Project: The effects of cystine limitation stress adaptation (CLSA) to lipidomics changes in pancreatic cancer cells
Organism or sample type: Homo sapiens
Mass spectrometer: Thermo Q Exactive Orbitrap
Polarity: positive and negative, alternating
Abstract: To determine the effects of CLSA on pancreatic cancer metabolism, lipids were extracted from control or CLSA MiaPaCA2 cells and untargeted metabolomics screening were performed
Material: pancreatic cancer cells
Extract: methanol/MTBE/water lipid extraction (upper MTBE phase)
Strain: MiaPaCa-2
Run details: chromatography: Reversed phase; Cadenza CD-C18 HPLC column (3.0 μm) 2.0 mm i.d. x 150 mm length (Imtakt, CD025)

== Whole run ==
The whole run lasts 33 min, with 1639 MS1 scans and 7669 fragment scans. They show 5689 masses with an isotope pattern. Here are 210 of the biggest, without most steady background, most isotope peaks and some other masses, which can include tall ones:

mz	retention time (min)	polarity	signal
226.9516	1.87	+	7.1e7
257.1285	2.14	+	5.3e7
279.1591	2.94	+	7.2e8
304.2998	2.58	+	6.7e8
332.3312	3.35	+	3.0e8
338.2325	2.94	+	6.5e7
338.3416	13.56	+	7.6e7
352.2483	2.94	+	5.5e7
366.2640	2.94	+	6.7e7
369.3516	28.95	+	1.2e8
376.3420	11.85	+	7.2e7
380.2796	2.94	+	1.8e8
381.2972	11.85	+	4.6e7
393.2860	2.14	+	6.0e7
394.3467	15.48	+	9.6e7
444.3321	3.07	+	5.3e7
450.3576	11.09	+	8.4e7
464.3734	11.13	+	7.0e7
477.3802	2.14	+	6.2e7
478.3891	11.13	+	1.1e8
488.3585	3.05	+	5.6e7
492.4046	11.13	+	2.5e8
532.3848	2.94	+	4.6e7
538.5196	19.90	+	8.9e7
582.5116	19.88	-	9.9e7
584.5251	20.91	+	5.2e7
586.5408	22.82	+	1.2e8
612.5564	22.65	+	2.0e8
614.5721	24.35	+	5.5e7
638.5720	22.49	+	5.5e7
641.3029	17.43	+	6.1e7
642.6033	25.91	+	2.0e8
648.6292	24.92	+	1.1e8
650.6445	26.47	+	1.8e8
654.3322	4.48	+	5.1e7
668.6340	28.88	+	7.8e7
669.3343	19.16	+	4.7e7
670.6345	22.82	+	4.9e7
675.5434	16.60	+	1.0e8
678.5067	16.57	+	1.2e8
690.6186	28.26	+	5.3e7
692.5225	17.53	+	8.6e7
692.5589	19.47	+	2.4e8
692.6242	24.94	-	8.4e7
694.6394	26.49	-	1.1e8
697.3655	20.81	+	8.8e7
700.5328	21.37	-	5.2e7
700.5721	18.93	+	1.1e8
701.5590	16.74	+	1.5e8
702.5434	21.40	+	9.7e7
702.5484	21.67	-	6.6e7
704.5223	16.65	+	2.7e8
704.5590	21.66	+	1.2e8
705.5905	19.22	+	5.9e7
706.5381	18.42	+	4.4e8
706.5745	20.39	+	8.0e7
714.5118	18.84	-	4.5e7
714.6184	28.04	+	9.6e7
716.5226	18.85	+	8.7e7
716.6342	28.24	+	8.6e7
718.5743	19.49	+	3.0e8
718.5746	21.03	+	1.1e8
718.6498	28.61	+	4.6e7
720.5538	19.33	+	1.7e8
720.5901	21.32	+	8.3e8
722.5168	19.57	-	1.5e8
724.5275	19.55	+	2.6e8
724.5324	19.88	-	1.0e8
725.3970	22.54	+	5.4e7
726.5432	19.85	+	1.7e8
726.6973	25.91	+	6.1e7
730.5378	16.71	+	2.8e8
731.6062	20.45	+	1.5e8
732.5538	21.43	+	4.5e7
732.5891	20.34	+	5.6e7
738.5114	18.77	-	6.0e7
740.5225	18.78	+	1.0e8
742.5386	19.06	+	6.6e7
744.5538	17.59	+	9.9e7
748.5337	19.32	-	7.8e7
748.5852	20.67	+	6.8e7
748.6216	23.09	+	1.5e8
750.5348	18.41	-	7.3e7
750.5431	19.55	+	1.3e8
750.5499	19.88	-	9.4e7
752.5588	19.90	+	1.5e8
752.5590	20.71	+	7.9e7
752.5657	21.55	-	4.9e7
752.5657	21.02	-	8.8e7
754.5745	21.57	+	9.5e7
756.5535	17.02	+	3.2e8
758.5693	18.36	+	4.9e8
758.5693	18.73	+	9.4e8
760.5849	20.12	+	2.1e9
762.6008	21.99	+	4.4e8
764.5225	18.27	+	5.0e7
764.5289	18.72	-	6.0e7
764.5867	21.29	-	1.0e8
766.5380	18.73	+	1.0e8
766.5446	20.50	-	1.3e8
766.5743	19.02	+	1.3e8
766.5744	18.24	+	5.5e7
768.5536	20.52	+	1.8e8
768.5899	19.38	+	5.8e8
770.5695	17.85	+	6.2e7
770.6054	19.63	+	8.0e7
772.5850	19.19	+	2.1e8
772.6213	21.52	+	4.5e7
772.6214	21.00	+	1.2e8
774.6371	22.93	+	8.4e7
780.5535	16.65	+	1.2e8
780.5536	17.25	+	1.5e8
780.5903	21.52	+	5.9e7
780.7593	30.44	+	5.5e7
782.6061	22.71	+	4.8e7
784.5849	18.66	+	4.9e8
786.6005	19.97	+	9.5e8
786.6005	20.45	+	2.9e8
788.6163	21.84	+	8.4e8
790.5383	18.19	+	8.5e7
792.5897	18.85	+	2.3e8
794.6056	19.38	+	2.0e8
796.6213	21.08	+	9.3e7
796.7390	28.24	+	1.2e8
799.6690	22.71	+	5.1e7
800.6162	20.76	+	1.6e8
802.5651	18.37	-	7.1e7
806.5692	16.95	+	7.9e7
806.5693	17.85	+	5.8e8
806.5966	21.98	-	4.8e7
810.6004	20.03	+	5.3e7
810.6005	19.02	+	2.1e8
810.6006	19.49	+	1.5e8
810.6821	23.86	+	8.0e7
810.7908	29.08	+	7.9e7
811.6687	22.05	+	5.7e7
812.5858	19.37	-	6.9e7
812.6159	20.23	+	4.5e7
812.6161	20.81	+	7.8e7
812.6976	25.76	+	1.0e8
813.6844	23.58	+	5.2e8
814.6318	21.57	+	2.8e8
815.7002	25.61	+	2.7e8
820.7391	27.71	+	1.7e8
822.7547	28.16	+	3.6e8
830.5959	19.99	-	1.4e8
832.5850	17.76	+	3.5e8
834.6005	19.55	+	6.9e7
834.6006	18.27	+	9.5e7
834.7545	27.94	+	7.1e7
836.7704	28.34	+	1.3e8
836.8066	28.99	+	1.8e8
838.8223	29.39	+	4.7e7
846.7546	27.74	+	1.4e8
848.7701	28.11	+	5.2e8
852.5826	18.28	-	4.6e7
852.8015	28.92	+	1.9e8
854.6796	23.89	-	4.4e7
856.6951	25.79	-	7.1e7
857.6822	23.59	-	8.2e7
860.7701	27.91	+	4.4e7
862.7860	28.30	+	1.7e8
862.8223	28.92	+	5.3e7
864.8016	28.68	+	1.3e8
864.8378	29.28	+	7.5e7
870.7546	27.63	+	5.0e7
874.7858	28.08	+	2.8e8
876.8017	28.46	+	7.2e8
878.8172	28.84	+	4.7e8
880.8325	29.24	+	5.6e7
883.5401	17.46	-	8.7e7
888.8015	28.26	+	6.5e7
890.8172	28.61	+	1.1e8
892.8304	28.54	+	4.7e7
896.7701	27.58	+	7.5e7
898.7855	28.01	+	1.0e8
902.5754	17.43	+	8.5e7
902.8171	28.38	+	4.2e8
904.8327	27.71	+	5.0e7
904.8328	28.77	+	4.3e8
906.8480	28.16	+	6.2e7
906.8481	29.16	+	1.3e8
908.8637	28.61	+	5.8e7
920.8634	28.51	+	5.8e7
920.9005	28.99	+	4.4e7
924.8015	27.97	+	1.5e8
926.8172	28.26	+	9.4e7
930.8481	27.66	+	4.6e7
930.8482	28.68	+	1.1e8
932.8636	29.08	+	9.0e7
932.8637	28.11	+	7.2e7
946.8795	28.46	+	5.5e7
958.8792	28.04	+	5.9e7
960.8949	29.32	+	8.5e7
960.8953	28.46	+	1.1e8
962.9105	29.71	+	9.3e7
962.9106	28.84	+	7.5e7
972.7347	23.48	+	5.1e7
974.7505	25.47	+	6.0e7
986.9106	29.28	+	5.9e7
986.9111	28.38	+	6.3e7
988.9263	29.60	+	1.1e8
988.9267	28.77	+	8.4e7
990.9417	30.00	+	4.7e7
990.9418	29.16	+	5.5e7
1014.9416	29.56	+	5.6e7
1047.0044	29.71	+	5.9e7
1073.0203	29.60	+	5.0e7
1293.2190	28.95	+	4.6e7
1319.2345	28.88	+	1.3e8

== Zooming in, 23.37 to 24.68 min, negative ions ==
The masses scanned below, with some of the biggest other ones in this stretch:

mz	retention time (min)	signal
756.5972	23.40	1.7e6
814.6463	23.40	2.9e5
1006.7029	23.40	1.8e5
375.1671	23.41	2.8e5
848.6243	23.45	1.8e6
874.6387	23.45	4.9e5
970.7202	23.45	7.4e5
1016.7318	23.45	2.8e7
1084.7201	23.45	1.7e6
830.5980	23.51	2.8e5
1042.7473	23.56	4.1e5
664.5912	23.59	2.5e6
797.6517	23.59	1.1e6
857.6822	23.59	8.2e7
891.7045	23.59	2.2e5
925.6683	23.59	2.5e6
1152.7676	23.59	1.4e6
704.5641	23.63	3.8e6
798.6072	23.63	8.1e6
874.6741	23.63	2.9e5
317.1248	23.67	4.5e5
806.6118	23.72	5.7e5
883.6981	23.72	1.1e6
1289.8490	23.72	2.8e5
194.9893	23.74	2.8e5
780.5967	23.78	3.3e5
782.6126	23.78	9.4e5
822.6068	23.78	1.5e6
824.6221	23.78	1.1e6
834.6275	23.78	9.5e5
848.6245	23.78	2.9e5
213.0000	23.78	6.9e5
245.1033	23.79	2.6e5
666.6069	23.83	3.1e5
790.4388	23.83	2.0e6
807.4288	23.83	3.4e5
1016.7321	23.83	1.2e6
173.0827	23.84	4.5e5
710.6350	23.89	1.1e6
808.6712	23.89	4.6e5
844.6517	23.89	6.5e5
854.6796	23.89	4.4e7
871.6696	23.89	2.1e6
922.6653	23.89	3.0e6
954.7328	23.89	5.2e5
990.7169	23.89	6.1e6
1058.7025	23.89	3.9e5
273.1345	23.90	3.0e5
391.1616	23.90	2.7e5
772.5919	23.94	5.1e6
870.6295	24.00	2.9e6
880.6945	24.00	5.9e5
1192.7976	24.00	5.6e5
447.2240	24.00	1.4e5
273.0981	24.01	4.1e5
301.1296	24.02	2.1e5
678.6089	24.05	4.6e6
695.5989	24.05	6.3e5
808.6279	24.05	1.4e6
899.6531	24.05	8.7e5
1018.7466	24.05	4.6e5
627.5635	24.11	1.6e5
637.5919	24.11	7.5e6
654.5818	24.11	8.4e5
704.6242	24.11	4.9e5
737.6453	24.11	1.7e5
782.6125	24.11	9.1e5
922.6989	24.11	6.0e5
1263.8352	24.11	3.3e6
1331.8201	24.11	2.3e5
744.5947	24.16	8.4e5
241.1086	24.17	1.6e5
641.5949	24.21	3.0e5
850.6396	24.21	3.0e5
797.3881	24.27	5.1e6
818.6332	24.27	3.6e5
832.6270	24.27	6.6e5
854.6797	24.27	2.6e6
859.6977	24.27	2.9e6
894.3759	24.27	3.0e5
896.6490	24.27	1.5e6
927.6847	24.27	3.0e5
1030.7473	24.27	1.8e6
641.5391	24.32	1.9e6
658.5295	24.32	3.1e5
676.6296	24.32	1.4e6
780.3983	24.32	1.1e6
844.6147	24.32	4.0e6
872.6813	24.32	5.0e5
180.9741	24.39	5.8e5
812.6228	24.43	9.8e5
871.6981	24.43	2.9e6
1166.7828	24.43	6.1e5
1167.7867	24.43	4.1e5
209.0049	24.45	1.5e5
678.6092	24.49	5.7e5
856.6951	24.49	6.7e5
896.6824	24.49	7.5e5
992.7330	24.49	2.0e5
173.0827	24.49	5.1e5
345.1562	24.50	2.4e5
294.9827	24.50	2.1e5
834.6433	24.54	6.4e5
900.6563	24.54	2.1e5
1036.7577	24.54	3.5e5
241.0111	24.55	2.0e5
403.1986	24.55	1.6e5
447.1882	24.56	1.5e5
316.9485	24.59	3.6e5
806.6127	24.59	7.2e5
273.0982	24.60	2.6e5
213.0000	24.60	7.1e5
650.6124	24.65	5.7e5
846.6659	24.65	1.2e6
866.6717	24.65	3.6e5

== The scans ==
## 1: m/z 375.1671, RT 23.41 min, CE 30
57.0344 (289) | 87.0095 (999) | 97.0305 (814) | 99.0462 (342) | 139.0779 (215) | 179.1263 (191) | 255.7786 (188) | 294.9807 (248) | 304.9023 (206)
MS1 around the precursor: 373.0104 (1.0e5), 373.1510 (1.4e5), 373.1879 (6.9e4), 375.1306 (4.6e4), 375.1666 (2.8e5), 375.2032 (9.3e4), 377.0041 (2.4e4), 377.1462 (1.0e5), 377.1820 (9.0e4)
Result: Tentative composition C17H27O9-. A better scan would help confirm this.
Assigned peaks:
57.0344 = C3H5O-
87.0095 = C3H3O3-
97.0305 = C5H5O2-
99.0462 = C5H7O2-

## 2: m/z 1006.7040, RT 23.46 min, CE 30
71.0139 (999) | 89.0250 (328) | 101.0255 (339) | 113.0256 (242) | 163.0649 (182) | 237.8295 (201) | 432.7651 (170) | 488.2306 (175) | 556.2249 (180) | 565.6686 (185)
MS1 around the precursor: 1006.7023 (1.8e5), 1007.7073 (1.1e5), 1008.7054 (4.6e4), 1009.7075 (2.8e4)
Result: Fragments with one fitting formula: 89.0250 C3H5O3-, 71.0139 C3H3O2-.

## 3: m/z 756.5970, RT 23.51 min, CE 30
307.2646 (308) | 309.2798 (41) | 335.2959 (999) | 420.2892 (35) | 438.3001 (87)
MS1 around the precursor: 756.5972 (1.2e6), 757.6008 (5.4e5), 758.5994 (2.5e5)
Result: Candidate ion formulas, none certain: C50H78NO4- 0.20.

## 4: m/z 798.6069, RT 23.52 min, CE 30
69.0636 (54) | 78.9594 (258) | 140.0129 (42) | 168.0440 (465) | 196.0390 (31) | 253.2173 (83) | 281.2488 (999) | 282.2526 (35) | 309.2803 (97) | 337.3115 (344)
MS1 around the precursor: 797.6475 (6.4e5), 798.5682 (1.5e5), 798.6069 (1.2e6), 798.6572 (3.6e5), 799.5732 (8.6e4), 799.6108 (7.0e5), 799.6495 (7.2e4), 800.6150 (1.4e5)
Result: PE 18:1_22:1, C45H86NO8P, [M-H]-; phosphatidylethanolamine by its class-specific fragments. Double-bond positions are not determined.
Assigned peaks:
78.9594 = O3P-
140.0129 = C2H7NO4P-
168.0440 = C4H11NO4P-
253.2173 = C16H29O2-
281.2488 = C18H33O2-
309.2803 = C20H37O2-
337.3115 = C22H41O2-

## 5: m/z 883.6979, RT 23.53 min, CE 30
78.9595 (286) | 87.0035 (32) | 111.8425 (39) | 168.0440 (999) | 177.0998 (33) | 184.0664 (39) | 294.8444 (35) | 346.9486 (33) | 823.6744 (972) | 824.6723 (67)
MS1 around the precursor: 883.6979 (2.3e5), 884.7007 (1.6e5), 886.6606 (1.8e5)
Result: Lipid SM 44:3;O2 (C49H95N2O6P, [M+HCOO]-); chains and positions are not fixed.
Assigned peaks:
78.9595 = O3P-
168.0440 = C4H11NO4P-
823.6744 = C48H92N2O6P- (C2H4O2 lost)

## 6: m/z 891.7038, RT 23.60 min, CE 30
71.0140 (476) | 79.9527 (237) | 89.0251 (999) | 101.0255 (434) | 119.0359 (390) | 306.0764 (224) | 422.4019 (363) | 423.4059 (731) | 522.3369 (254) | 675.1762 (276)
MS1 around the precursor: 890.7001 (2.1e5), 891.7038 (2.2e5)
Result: Fragments with one fitting formula: 89.0251 C3H5O3-, 71.0140 C3H3O2-.

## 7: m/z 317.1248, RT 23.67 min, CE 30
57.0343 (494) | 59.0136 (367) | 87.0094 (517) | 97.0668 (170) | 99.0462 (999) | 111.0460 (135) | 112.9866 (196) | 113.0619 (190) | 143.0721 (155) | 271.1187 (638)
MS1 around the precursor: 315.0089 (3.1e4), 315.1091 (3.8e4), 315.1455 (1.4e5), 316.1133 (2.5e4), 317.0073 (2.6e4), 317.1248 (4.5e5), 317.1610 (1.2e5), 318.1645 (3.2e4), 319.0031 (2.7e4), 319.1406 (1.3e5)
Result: The ion is C14H21O8-.
Assigned peaks:
57.0343 = C3H5O-
59.0136 = C2H3O2-
87.0094 = C3H3O3-
97.0668 = C6H9O-
111.0460 = C6H7O2-
113.0619 = C6H9O2-
143.0721 = C7H11O3- (C7H10O5 lost)
271.1187 = C13H19O6- (CH2O2 lost)

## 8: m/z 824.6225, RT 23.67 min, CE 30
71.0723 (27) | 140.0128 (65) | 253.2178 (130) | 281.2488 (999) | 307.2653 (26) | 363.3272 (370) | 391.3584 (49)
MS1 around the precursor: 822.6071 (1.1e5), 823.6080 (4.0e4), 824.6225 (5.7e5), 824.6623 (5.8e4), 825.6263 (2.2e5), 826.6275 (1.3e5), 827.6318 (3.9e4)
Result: Fragments are those of a phosphatidylethanolamine. Mass fits PE 18:1_24:2, C47H88NO8P, as [M-H]-.
Assigned peaks:
140.0128 = C2H7NO4P-
253.2178 = C16H29O2-
281.2488 = C18H33O2-
363.3272 = C24H43O2-
391.3584 = C26H47O2-

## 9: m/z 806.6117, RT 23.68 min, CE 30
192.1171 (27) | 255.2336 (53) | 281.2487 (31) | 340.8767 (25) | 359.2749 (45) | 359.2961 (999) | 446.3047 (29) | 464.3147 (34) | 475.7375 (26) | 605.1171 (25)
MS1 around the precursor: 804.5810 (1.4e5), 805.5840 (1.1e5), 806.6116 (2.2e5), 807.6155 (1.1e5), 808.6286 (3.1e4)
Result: Likely formula C47H86NO7P ([M-H]-, ion C47H85NO7P-).
Assigned peaks:
255.2336 = C16H31O2-
359.2749 = C27H35-
359.2961 = C24H39O2-

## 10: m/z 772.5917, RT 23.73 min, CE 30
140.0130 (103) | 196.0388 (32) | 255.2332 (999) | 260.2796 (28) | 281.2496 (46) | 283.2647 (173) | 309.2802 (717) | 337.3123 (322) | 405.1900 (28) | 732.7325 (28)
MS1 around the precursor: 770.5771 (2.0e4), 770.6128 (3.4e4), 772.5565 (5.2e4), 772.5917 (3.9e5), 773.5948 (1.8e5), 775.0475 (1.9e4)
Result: Likely formula C43H84NO8P ([M-H]-, ion C43H83NO8P-).
Assigned peaks:
255.2332 = C16H31O2-
281.2496 = C18H33O2-
283.2647 = C18H35O2-
309.2802 = C20H37O2-
337.3123 = C22H41O2-

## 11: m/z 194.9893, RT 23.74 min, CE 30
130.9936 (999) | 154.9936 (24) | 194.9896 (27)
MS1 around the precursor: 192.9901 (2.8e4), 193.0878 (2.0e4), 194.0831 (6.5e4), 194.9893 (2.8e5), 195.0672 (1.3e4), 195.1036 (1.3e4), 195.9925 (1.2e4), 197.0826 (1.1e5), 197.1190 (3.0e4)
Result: Tentative composition C4HF6O2-. This ion alone may not settle the call.
Assigned peaks:
130.9936 = C3F5- (CHFO2 lost)
194.9896 = C4HF6O2- precursor

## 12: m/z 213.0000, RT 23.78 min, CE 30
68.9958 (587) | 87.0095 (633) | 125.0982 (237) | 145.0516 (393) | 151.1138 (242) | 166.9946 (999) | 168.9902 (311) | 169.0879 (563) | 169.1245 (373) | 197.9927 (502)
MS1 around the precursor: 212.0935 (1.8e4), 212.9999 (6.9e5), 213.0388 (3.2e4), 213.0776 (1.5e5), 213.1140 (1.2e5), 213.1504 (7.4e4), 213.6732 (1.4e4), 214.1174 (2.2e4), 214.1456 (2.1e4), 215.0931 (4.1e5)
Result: Tentative composition C4H3F6O3-.

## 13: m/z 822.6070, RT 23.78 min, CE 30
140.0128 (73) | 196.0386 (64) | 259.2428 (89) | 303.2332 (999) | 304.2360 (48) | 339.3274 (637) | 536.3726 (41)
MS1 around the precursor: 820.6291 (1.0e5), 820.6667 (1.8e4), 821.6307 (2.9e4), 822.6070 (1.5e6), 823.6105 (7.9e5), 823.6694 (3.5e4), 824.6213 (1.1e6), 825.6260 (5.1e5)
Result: phosphatidylethanolamine; PE 20:4_22:0; C47H86NO8P; [M-H]-.
Assigned peaks:
140.0128 = C2H7NO4P-
196.0386 = C5H11NO5P-
259.2428 = C19H31-
303.2332 = C20H31O2-
339.3274 = C22H43O2-
536.3726 = C27H55NO7P-

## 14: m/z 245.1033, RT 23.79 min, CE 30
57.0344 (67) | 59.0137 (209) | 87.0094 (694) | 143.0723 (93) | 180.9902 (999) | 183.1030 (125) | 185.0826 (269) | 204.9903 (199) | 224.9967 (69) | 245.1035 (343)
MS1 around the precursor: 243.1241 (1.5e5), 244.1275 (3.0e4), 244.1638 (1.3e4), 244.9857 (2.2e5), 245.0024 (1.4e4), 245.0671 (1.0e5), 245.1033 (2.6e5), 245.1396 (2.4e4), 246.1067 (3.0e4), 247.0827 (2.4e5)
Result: The ion is C11H17O6-. The spectrum may be mixed.
Assigned peaks:
57.0344 = C3H5O- (C8H12O5 lost)
59.0137 = C2H3O2- (C9H14O4 lost)
87.0094 = C3H3O3- (C8H14O3 lost)
143.0723 = C7H11O3- (C4H6O3 lost)
183.1030 = C10H15O3- (CH2O3 lost)
185.0826 = C9H13O4- (C2H4O2 lost)
245.1035 = C11H17O6- precursor

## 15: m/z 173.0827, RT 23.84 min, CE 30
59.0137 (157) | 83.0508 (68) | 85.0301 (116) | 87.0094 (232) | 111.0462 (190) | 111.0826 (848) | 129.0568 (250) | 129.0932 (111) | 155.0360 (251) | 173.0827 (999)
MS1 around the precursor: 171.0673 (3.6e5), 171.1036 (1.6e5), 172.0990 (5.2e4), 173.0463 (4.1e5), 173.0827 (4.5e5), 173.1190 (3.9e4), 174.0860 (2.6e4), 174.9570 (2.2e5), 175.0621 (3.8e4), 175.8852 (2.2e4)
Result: Likely formula C8H14O4 ([M-H]-, ion C8H13O4-).
Assigned peaks:
59.0137 = C2H3O2- (C6H10O2 lost)
83.0508 = C5H7O- (C3H6O3 lost)
85.0301 = C4H5O2- (C4H8O2 lost)
87.0094 = C3H3O3- (C5H10O lost)
111.0462 = C6H7O2- (C2H6O2 lost)
111.0826 = C7H11O- (CH2O3 lost)
129.0568 = C6H9O3- (C2H4O lost)
173.0827 = C8H13O4- precursor

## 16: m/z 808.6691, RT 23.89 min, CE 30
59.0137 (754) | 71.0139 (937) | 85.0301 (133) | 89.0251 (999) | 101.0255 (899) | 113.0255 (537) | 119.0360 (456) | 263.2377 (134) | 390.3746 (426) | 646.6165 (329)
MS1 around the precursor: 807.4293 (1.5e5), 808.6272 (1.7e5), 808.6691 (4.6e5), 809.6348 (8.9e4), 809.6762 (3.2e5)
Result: Likely formula C48H91NO8 ([M-H]-, ion C48H90NO8-).
Assigned peaks:
59.0137 = C2H3O2-
71.0139 = C3H3O2-
85.0301 = C4H5O2-
89.0251 = C3H5O3-
101.0255 = C4H5O3-
119.0360 = C4H7O4-
263.2377 = C18H31O-
390.3746 = C26H48NO-
646.6165 = C42H80NO3- (C6H10O5 lost)

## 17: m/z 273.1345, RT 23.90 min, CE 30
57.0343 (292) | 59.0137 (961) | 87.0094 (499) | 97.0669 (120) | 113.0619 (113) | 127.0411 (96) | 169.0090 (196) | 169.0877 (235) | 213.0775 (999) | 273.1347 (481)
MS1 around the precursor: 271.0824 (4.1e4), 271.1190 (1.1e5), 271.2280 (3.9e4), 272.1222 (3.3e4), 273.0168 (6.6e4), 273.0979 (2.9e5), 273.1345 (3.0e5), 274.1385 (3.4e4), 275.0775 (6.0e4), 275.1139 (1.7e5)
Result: The ion is C13H21O6-.
Assigned peaks:
57.0343 = C3H5O-
59.0137 = C2H3O2-
87.0094 = C3H3O3- (C10H18O3 lost)
97.0669 = C6H9O- (C7H12O5 lost)
113.0619 = C6H9O2- (C7H12O4 lost)
127.0411 = C6H7O3- (C7H14O3 lost)
169.0877 = C9H13O3- (C4H8O3 lost)
213.0775 = C10H13O5- (C3H8O lost)
273.1347 = C13H21O6- precursor

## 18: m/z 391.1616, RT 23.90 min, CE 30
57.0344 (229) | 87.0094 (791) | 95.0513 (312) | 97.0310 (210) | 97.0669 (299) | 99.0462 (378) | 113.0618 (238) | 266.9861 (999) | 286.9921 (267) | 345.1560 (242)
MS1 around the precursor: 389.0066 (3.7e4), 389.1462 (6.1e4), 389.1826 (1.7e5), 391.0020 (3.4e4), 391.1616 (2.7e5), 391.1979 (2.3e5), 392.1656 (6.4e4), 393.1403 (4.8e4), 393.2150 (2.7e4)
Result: Mass differences fit CH2O2 to 345.1560. Fragments with one fitting formula: 87.0094 C3H3O3-, 57.0344 C3H5O-.

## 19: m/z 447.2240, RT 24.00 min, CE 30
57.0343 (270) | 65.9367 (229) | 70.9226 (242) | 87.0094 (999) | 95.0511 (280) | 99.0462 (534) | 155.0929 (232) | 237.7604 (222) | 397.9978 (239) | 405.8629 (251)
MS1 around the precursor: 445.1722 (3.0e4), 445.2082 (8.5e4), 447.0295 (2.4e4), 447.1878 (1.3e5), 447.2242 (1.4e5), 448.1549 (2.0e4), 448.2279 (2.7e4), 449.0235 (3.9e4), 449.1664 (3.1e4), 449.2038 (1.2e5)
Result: Tentative composition C21H35O10-. The spectrum may be mixed.

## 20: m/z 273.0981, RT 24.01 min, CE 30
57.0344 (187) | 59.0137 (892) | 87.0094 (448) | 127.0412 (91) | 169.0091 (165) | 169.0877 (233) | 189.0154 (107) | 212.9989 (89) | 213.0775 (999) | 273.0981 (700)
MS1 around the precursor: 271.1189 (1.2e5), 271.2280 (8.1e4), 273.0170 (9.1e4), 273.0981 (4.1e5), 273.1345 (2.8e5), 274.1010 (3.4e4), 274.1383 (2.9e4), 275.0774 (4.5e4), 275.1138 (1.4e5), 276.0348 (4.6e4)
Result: The ion is C12H17O7-.
Assigned peaks:
57.0344 = C3H5O-
59.0137 = C2H3O2-
87.0094 = C3H3O3- (C9H14O4 lost)
169.0877 = C9H13O3- (C3H4O4 lost)
213.0775 = C10H13O5- (C2H4O2 lost)
273.0981 = C12H17O7- precursor

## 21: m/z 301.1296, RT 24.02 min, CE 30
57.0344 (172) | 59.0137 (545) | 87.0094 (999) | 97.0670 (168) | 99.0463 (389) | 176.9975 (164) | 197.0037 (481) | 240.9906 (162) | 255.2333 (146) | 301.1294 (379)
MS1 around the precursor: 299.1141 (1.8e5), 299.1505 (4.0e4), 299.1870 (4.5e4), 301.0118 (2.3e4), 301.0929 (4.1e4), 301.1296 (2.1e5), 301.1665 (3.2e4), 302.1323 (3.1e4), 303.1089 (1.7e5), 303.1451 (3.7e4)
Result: Tentative composition C14H21O7-.
Assigned peaks:
57.0344 = C3H5O-
59.0137 = C2H3O2-
87.0094 = C3H3O3-
301.1294 = C14H21O7- precursor

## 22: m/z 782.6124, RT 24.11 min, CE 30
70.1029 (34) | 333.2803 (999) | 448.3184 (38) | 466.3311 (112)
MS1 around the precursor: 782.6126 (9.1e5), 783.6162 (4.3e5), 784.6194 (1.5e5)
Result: Likely formula C45H86NO7P ([M-H]-, ion C45H85NO7P-). Class: Glycerophospholipids.
Assigned peaks:
333.2803 = C22H37O2-
466.3311 = C23H49NO6P-

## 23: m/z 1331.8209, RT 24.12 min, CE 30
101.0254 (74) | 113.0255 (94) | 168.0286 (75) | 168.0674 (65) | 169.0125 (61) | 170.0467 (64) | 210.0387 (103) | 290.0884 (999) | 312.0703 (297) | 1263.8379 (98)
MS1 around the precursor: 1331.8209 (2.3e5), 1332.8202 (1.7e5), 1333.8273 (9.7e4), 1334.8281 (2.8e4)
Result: [M+HCOO]- of C67H118N2O21; a weak lead is GM3 d20:0/24:4, CCCCCC=CCC=CCC=CCC=CCCCCCCCC(=O)NC(COC1OC(CO)C(OC2OC(CO)C(O)C(OC3(C(=O)O)CC(O)C(NC(C)=O)C(C(O)C(O)CO)O3)C2O)C(O)C1O)C(O)CCCCCCCCCCCCCCCCC or something close to it.
Assigned peaks:
101.0254 = C4H5O3-
168.0674 = C8H10NO3-
170.0467 = C7H8NO4-
290.0884 = C11H16NO8-

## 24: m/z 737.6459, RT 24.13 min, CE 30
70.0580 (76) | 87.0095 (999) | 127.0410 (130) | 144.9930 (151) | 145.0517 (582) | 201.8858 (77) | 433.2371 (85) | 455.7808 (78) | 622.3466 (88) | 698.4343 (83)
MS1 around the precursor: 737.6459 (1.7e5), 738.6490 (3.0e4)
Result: Fragments with one fitting formula: 127.0410 C6H7O3-, 87.0095 C3H3O3-.

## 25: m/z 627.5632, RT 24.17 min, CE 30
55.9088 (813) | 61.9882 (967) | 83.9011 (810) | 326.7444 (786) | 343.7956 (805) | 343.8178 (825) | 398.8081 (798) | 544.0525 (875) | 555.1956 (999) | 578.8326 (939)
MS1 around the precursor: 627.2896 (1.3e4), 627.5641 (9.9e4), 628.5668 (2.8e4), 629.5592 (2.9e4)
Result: Likely inorganic or metal-containing ion.

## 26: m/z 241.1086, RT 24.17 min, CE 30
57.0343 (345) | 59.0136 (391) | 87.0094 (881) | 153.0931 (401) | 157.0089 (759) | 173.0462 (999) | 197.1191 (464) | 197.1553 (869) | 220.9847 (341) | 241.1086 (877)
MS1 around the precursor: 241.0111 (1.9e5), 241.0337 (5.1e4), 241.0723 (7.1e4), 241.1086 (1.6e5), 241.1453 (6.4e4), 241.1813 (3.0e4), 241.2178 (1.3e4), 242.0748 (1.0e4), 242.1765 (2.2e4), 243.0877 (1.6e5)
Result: Tentative composition C12H17O5-. This ion alone may not settle the call. The spectrum may be mixed.
Assigned peaks:
57.0343 = C3H5O- (C9H12O4 lost)
59.0136 = C2H3O2- (C10H14O3 lost)
87.0094 = C3H3O3- (C9H14O2 lost)
153.0931 = C9H13O2- (C3H4O3 lost)
173.0462 = C7H9O5- (C5H8 lost)
197.1191 = C11H17O3- (CO2 lost)
241.1086 = C12H17O5- precursor

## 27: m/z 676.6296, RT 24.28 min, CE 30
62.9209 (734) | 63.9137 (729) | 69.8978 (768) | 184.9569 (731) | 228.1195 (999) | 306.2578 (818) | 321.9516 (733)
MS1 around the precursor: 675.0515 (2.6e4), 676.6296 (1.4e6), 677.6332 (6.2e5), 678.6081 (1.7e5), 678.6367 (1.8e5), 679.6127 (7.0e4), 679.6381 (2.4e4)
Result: Likely inorganic or metal-containing ion.

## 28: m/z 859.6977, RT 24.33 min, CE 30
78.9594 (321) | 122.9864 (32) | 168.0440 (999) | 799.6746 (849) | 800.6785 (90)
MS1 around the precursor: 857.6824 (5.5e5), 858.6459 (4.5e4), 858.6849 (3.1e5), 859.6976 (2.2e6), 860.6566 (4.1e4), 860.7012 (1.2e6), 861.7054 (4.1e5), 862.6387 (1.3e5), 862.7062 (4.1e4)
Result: Likely formula C47H95N2O6P ([M+HCOO]-, ion C48H96N2O8P-).
Assigned peaks:
78.9594 = O3P-
168.0440 = C4H11NO4P-
799.6746 = C46H92N2O6P- (C2H4O2 lost)

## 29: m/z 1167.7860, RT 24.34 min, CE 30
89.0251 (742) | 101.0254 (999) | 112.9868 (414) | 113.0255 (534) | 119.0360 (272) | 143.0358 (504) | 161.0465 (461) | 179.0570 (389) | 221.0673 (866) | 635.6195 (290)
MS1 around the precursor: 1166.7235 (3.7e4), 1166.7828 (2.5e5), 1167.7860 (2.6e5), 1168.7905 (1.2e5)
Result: [M+HCOO]- of C59H111NO18; a weak lead is CCCCCCCCCCCCCCC=CC(O)C(COC1OC(COC2OC(CO)C(OC3OC(CO)C(O)C(O)C3O)C(O)C2O)C(O)C(O)C1O)NC(=O)CCCCCCCCCCCCCCCCCCCCC or something close to it. Class: Sphingolipids. What was isolated is the M+1 isotope of that ion.

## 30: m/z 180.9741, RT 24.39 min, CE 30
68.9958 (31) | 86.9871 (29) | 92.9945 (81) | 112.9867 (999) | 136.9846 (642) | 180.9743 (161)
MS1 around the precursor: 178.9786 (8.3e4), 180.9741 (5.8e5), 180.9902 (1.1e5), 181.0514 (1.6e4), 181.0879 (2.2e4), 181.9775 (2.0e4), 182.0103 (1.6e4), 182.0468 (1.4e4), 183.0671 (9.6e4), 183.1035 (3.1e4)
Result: Likely inorganic or metal-containing ion.

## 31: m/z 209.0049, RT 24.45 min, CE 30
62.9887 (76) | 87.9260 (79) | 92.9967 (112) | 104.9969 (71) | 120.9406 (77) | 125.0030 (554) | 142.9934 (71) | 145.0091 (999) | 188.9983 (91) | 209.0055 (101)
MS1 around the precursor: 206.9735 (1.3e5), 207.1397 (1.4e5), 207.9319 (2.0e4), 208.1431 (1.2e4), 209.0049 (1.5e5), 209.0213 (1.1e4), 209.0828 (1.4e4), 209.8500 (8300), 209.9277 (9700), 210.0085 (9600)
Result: Tentative composition C5H3F6O2-.
Assigned peaks:
62.9887 = CFO2- (C4H3F5 lost)
92.9967 = C3F3- (C2H3F3O2 lost)
125.0030 = C4HF4- (CH2F2O2 lost)
142.9934 = C4F5- (CH3FO2 lost)
145.0091 = C4H2F5- (CHFO2 lost)
188.9983 = C5H2F5O2- (HF lost)
209.0055 = C5H3F6O2- precursor

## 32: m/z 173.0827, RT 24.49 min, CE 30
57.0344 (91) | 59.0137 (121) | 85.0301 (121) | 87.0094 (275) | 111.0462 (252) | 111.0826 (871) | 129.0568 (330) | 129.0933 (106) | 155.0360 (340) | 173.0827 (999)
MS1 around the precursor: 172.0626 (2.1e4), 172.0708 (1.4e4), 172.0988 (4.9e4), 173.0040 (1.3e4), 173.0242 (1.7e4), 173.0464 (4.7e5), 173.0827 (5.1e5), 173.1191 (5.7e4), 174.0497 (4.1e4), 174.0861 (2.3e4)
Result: Likely formula C8H14O4 ([M-H]-, ion C8H13O4-).
Assigned peaks:
57.0344 = C3H5O- (C5H8O3 lost)
59.0137 = C2H3O2- (C6H10O2 lost)
85.0301 = C4H5O2- (C4H8O2 lost)
87.0094 = C3H3O3- (C5H10O lost)
111.0462 = C6H7O2- (C2H6O2 lost)
111.0826 = C7H11O- (CH2O3 lost)
129.0568 = C6H9O3- (C2H4O lost)
173.0827 = C8H13O4- precursor

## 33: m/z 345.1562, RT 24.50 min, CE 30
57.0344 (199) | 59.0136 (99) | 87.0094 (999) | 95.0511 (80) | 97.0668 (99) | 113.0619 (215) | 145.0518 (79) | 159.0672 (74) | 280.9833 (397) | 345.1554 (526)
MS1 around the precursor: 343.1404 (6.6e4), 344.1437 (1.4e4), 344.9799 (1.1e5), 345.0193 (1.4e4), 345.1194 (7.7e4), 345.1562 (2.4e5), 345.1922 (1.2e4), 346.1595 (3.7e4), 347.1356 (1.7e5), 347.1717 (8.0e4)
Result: Tentative composition C16H25O8-. The call may need more than this one scan.
Assigned peaks:
57.0344 = C3H5O-
59.0136 = C2H3O2-
87.0094 = C3H3O3-
95.0511 = C6H7O-
97.0668 = C6H9O-
113.0619 = C6H9O2-
159.0672 = C7H11O4- (C9H14O4 lost)
345.1554 = C16H25O8- precursor

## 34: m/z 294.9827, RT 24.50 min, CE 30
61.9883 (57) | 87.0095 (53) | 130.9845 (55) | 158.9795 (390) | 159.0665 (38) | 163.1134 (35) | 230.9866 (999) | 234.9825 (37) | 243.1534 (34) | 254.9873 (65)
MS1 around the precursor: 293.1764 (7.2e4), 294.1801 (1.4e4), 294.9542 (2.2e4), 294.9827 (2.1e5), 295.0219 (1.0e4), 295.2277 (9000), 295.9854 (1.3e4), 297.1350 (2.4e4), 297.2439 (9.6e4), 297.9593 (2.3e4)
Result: Likely inorganic or metal-containing ion.

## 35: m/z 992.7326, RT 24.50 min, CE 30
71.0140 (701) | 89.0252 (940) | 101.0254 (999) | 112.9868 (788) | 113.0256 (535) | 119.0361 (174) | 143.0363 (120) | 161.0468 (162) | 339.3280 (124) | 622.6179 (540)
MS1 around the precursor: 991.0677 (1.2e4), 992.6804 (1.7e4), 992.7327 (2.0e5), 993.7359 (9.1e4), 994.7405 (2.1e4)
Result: Tentative composition C57H103NO10P-.
Assigned peaks:
71.0140 = C3H3O2-
89.0252 = C3H5O3-
101.0254 = C4H5O3-
119.0361 = C4H7O4-
339.3280 = C22H43O2-

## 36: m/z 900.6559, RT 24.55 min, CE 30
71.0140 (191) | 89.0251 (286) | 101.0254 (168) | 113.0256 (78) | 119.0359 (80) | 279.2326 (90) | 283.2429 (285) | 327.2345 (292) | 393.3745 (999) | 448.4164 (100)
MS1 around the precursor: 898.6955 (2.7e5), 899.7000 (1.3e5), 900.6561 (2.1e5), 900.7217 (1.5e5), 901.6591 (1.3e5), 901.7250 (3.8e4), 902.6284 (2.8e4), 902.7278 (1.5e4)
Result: Fragments with one fitting formula: 89.0251 C3H5O3-, 71.0140 C3H3O2-.

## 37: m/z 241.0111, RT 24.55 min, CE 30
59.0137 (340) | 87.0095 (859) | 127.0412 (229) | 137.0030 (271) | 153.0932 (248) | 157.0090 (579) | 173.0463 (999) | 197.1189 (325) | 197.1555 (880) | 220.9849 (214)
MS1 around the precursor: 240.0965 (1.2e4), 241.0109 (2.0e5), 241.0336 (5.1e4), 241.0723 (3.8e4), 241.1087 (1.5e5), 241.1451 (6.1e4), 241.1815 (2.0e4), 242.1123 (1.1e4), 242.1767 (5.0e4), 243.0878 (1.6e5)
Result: Fragments with one fitting formula: 87.0095 C3H3O3-, 59.0137 C2H3O2-. The spectrum may be mixed.

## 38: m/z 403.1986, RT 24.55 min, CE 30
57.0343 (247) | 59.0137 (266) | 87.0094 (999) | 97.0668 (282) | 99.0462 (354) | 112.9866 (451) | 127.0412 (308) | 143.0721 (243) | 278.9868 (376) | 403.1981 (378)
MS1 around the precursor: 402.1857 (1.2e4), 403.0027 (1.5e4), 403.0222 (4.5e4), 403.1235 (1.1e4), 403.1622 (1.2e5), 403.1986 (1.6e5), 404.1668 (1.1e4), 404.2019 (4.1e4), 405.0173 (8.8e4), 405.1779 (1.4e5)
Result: Fragments with one fitting formula: 143.0721 C7H11O3-, 97.0668 C6H9O-, 87.0094 C3H3O3-, 59.0137 C2H3O2-, 57.0343 C3H5O-. The spectrum may be mixed.

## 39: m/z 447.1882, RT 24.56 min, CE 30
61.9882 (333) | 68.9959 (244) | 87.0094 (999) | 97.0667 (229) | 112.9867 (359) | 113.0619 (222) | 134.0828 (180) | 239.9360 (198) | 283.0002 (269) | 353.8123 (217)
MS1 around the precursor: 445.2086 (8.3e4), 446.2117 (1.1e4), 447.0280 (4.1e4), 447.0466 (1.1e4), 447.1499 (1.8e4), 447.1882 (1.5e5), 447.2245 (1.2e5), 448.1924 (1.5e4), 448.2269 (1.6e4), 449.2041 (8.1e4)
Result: Fragments with one fitting formula: 134.0828 C5H12NO3-, 97.0667 C6H9O-, 87.0094 C3H3O3-. The spectrum may be mixed.

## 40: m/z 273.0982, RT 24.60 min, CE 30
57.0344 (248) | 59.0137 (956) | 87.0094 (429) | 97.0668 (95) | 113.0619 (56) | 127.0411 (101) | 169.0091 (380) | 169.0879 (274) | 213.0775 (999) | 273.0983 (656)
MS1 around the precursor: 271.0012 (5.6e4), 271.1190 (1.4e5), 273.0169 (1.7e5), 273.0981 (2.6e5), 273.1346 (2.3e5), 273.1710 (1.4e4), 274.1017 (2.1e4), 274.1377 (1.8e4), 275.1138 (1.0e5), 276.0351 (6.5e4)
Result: The ion is C12H17O7-.
Assigned peaks:
57.0344 = C3H5O-
59.0137 = C2H3O2-
87.0094 = C3H3O3- (C9H14O4 lost)
97.0668 = C6H9O- (C6H8O6 lost)
113.0619 = C6H9O2- (C6H8O5 lost)
127.0411 = C6H7O3- (C6H10O4 lost)
169.0879 = C9H13O3- (C3H4O4 lost)
213.0775 = C10H13O5- (C2H4O2 lost)
273.0983 = C12H17O7- precursor

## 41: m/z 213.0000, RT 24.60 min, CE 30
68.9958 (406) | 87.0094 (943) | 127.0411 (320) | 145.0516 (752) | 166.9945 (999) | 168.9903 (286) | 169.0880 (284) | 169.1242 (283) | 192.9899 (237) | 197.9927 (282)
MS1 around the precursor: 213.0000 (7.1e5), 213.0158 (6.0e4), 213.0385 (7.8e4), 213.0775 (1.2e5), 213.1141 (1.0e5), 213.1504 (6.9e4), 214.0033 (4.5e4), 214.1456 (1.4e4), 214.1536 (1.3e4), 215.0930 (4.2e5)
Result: Tentative composition C4H3F6O3-.

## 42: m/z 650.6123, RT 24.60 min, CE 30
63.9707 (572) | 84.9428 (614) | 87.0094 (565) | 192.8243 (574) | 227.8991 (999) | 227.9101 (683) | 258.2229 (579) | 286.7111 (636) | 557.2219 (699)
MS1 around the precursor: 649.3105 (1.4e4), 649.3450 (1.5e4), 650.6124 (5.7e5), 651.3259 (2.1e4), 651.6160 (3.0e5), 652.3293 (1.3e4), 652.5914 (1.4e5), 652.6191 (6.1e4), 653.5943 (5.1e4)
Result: Likely inorganic or metal-containing ion.

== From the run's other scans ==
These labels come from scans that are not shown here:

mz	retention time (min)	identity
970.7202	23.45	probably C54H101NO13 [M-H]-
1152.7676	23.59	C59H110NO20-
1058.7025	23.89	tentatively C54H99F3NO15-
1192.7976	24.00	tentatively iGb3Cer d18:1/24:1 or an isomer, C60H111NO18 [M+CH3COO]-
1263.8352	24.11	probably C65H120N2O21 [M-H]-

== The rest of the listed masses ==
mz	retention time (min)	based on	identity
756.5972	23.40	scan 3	unknown
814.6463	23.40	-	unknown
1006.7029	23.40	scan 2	unknown
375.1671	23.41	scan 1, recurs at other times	tentatively C17H27O9- (perhaps background, or a peak's tail)
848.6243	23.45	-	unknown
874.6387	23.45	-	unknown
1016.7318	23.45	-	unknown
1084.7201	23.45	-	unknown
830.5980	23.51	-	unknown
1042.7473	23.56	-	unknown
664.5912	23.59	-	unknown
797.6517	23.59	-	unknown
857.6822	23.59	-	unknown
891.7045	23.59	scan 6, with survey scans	probably an isotope peak of 890.7008
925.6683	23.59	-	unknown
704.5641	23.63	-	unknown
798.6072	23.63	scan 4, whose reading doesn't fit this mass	unknown
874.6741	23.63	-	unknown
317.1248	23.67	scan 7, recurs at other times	C14H21O8- (perhaps background, or a peak's tail)
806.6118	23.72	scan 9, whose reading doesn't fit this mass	unknown
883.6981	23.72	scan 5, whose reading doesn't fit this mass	unknown
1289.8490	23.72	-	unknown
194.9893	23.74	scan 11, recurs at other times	tentatively C4HF6O2- (perhaps background, or a peak's tail)
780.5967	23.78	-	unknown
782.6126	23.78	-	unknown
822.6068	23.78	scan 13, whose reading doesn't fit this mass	unknown
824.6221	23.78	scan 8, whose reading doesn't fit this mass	unknown
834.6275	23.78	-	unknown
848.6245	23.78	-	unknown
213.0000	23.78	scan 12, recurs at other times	tentatively C4H3F6O3- (perhaps background, or a peak's tail)
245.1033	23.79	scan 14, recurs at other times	C11H17O6- (the spectrum may be mixed) (perhaps background, or a peak's tail)
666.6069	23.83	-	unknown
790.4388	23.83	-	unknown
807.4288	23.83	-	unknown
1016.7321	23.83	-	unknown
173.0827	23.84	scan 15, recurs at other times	probably C8H14O4 [M-H]- (perhaps background, or a peak's tail)
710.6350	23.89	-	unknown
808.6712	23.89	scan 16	probably C48H91NO8 [M-H]-
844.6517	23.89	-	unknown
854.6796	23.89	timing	probably [M+HCOO]- of the molecule that gives 808.6712 (C48H91NO8)
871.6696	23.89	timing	probably [M+NO3]- of the molecule that gives 808.6712 (C48H91NO8)
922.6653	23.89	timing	probably [M+CF3COO]- of the molecule that gives 808.6712 (C48H91NO8)
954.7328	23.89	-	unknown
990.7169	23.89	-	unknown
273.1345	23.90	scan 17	C13H21O6-
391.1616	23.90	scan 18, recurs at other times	unknown (perhaps background, or a peak's tail)
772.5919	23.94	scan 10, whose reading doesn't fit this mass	unknown
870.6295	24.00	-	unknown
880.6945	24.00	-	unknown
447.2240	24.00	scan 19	tentatively C21H35O10- (the spectrum may be mixed)
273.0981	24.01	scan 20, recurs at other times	C12H17O7- (perhaps background, or a peak's tail)
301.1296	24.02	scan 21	tentatively C14H21O7-
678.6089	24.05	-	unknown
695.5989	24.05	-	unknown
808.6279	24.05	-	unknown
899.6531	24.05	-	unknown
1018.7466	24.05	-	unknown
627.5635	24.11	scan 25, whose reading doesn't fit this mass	unknown
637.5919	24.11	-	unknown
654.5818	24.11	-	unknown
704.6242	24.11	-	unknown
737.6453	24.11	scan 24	unknown
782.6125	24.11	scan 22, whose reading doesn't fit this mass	unknown
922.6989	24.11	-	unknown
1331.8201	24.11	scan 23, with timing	tentatively GM3 d20:0/24:4 or an isomer, C67H118N2O21 [M+HCOO]-, though it may just be [M-H+HCOONa]- of the molecule that gives 1263.8352 (C65H120N2O21)
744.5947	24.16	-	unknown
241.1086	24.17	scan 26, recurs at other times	tentatively C12H17O5- (the spectrum may be mixed) (perhaps background, or a peak's tail)
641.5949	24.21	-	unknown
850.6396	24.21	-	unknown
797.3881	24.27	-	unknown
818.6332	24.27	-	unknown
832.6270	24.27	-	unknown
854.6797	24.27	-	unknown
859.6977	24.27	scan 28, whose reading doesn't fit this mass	unknown
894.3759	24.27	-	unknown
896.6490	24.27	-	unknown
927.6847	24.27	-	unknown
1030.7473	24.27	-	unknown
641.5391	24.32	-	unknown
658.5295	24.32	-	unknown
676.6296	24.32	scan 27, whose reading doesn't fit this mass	unknown
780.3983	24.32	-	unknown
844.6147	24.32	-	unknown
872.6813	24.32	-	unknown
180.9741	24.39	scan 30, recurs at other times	probably an inorganic or metal-containing ion (perhaps background, or a peak's tail)
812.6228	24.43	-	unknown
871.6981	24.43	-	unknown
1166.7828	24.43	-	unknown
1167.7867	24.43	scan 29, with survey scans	probably an isotope peak of 1166.7828
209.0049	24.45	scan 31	tentatively C5H3F6O2-
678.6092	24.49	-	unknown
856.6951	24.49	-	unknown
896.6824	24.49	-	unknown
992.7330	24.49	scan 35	tentatively C57H103NO10P-
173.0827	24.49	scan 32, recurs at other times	probably C8H14O4 [M-H]- (perhaps background, or a peak's tail)
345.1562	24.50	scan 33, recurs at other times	tentatively C16H25O8- (perhaps background, or a peak's tail)
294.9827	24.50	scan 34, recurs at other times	probably an inorganic or metal-containing ion (perhaps background, or a peak's tail)
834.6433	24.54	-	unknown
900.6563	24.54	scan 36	unknown
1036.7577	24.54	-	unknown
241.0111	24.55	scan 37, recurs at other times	unknown (perhaps background, or a peak's tail)
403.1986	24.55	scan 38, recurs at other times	unknown (perhaps background, or a peak's tail)
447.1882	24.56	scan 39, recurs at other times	unknown (perhaps background, or a peak's tail)
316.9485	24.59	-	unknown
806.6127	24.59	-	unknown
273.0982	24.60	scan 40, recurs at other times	C12H17O7- (perhaps background, or a peak's tail)
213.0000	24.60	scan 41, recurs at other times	tentatively C4H3F6O3- (perhaps background, or a peak's tail)
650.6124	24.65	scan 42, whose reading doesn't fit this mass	unknown
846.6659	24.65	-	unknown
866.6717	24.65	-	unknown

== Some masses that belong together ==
- At 23.89 min, 4 masses probably come from one molecule, C48H91NO8: 808.6712 [M-H]-, 854.6796 [M+HCOO]-, 871.6696 [M+NO3]- and 922.6653 [M+CF3COO]-.